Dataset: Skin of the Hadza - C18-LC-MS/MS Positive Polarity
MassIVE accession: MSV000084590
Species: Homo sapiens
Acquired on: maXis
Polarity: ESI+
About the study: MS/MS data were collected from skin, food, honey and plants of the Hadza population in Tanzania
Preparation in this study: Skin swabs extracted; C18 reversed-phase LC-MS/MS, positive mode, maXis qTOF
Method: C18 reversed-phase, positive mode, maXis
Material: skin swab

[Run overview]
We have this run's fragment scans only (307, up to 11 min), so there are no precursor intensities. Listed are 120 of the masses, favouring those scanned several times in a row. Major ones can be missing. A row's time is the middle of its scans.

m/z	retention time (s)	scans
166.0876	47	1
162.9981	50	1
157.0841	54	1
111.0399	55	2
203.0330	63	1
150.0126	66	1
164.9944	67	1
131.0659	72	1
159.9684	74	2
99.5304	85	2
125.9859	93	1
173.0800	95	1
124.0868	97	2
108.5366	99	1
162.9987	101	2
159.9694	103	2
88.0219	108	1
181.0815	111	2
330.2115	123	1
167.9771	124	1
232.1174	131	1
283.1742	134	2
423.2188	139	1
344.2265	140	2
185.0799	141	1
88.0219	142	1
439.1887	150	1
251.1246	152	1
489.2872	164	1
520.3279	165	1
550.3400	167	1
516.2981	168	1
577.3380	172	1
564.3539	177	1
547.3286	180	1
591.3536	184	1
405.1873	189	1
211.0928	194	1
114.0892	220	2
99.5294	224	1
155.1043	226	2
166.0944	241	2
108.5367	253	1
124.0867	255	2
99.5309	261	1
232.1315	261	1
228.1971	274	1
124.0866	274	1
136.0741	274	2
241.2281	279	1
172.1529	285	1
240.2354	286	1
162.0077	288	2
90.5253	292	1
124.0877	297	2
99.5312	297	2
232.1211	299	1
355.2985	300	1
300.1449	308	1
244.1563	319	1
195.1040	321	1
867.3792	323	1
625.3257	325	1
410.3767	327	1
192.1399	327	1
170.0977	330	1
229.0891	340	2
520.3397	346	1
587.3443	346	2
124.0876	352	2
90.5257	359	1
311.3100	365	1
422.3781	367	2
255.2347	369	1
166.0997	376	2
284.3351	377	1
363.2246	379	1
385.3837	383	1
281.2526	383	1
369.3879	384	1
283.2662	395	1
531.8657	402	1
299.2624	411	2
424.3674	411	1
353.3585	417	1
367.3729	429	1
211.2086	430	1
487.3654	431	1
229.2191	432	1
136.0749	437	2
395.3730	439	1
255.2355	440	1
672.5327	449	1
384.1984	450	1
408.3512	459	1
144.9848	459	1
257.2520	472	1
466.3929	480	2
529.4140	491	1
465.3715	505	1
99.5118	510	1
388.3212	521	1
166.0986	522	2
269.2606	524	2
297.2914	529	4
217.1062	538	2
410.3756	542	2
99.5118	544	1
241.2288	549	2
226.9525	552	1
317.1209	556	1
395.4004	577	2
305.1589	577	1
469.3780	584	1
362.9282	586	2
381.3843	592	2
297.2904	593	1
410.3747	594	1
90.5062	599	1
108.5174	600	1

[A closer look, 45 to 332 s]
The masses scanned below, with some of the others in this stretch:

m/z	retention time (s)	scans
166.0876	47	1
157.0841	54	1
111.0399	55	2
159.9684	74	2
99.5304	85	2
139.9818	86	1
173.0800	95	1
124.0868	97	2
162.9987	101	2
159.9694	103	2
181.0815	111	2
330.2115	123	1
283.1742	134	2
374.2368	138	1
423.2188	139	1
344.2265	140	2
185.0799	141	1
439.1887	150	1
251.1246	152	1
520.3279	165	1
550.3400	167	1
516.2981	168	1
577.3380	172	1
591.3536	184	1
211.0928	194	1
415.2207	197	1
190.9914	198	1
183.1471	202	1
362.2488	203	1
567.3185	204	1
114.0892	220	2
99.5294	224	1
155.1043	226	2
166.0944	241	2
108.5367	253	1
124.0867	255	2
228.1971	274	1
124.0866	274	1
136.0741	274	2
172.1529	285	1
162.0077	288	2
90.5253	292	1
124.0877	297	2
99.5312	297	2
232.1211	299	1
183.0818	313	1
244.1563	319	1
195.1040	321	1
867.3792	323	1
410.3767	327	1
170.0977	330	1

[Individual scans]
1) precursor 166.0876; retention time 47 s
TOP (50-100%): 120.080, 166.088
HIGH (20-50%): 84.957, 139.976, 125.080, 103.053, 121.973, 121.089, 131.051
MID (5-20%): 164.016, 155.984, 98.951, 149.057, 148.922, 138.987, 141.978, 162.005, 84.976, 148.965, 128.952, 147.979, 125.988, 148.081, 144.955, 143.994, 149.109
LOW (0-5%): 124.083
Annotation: Ion C9H12NO2+, likely [M+H]+ of C9H11NO2; structure open. Much of the strong signal is not assigned to this ion.

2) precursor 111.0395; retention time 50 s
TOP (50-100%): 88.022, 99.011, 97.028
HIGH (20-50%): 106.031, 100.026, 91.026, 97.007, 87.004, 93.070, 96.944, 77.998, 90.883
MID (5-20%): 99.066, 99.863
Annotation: No formula scored well. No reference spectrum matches.

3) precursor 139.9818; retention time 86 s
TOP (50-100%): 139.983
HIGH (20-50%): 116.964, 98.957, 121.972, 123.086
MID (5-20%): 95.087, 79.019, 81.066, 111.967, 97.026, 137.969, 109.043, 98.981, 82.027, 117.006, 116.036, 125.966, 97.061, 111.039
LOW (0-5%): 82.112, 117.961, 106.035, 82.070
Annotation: Mass differences fit H2O to 121.972. No formula scored well. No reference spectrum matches.

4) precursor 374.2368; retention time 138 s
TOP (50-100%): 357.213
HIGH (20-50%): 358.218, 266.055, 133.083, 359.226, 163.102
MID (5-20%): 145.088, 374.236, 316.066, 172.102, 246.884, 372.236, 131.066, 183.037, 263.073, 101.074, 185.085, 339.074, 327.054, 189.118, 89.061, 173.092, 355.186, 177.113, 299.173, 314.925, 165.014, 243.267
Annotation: Small ions: 89.061 C4H9O2+. No formula scored well. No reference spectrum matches.

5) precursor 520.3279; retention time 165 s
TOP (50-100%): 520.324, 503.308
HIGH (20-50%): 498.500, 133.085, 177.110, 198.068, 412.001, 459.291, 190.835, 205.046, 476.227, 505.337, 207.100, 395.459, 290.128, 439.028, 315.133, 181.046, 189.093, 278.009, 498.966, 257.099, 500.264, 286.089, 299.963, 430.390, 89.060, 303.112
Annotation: Small ions: 89.060 C4H9O2+. Possible markers: 89.060 (polyethylene glycol unit). No formula scored well. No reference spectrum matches.

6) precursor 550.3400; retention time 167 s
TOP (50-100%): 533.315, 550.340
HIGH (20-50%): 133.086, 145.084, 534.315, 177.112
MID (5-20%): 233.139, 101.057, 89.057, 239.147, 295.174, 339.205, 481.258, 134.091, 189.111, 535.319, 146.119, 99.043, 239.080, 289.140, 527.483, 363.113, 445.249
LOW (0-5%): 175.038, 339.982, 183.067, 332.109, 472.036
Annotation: Mass differences fit NH3 to 533.315. Small ions: 146.119 C7H16NO2+. No formula scored well. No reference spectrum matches.

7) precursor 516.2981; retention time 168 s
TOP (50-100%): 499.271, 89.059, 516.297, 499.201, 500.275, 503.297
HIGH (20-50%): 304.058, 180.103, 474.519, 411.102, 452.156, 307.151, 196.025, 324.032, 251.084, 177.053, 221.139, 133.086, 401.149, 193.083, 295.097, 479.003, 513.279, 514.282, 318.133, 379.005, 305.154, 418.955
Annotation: Mass differences fit NH3 to 499.271. Small ions: 89.059 C4H9O2+. Possible markers: 89.059 (polyethylene glycol unit). No formula scored well. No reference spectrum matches.

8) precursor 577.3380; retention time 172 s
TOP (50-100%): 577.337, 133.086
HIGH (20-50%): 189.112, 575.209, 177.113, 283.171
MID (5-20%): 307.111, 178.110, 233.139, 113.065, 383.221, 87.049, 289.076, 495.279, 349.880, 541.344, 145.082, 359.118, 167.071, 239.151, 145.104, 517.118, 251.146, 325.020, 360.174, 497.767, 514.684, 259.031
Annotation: No formula scored well. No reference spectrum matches.

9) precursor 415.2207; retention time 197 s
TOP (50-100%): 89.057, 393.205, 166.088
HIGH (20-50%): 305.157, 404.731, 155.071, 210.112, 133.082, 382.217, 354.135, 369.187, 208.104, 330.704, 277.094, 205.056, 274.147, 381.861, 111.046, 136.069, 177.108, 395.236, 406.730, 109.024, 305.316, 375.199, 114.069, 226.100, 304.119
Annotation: Small ions: 111.046 C6H7O2+. No formula scored well. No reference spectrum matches.

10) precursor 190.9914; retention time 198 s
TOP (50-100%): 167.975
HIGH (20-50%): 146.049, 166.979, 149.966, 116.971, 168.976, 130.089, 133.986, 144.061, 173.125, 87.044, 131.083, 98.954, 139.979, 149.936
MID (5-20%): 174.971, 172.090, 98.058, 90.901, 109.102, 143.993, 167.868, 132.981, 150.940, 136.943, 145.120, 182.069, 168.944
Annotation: No formula scored well. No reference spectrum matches.

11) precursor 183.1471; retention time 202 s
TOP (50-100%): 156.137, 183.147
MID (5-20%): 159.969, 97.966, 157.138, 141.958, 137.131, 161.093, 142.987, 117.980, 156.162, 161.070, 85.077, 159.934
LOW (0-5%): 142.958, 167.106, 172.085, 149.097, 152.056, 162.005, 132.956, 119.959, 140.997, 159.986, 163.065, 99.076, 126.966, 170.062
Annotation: Mass differences fit HCN to 156.137. No formula scored well. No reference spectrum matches.

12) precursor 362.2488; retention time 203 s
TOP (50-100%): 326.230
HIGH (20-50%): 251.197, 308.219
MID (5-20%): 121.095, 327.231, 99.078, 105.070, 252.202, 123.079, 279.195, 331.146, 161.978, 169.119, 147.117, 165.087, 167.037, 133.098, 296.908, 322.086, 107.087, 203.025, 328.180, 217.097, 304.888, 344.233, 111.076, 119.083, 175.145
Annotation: Mass differences fit 2 H2O to 326.230, 3 H2O to 308.219. Small ions: 147.117 C11H15+, 107.087 C8H11+. No formula scored well. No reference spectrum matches.

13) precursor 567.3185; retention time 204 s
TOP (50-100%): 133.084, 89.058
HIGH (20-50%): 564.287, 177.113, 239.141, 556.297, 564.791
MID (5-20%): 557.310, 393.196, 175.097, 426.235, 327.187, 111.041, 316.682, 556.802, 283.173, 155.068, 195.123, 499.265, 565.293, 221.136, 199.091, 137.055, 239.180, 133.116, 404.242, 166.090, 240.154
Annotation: Ion formula probably C25H52NaO10S+. This spectrum alone may not be enough to confirm it.

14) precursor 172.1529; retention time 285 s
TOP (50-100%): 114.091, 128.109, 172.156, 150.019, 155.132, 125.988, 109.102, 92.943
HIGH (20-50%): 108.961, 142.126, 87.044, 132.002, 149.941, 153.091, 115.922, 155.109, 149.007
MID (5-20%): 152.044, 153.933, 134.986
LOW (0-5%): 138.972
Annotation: No formula scored well. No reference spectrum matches.

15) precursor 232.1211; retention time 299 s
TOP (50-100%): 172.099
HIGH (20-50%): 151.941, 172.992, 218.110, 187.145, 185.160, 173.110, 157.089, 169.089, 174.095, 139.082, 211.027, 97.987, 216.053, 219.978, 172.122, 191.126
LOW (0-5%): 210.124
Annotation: Mass differences fit C2H4O2 to 172.099, C2H5NO2 to 157.089. No formula scored well. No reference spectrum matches.

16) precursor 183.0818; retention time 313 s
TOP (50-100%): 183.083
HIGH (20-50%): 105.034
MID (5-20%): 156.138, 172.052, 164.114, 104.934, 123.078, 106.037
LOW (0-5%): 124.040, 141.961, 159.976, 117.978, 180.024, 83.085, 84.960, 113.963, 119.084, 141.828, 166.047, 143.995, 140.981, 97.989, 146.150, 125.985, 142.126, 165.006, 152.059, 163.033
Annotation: Ion formula probably C13H11O+. A better scan would help confirm this.

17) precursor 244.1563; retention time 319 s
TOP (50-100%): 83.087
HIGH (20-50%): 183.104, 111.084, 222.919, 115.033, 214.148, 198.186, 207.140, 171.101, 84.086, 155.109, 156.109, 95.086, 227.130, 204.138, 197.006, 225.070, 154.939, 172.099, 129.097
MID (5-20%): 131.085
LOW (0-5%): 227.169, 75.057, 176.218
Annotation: Ion formula probably C12H22NO4+. A better scan would help confirm this. Much of the strong signal is not assigned to this ion.

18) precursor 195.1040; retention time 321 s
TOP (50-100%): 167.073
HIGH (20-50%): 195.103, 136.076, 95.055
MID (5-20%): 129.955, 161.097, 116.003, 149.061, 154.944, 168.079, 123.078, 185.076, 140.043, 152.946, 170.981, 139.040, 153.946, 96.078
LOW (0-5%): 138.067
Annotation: Ion formula C11H15O3+; adduct and structure open. A better scan would help confirm this. Much of the strong signal is not assigned to this ion.

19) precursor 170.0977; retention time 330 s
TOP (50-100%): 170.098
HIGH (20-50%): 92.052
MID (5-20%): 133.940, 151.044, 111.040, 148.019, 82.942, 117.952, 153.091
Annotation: Ion formula probably C12H12N+. A better scan would help confirm this.

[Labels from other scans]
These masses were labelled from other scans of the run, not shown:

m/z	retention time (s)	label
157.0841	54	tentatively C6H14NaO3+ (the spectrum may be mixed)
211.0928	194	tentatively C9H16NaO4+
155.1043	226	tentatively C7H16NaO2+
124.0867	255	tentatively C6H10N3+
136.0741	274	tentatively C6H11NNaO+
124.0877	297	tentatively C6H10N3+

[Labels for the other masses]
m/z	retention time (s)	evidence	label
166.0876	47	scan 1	probably C9H11NO2 [M+H]+ (the spectrum may be mixed)
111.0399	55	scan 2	unassigned
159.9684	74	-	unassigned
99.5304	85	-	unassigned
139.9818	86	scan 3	unassigned
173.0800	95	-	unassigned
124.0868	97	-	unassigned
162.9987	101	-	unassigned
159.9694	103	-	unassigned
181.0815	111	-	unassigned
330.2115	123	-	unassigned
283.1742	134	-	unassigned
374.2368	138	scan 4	unassigned
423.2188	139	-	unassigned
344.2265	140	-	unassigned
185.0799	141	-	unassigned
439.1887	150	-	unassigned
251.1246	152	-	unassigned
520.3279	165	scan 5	unassigned
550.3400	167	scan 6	unassigned
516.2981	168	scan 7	unassigned
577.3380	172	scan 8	unassigned
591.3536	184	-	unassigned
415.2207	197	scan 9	unassigned
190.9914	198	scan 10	unassigned
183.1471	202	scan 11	unassigned
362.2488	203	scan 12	unassigned
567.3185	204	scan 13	tentatively C25H52NaO10S+
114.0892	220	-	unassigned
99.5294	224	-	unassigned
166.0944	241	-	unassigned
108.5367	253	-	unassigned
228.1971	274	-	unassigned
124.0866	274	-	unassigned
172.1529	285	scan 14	unassigned
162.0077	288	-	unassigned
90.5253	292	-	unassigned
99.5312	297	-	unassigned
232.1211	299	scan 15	unassigned
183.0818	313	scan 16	tentatively C13H11O+
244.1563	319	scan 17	tentatively C12H22NO4+ (the spectrum may be mixed)
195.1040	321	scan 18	probably C11H15O3+ (the spectrum may be mixed)
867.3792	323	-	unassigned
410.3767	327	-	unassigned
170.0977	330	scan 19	tentatively C12H12N+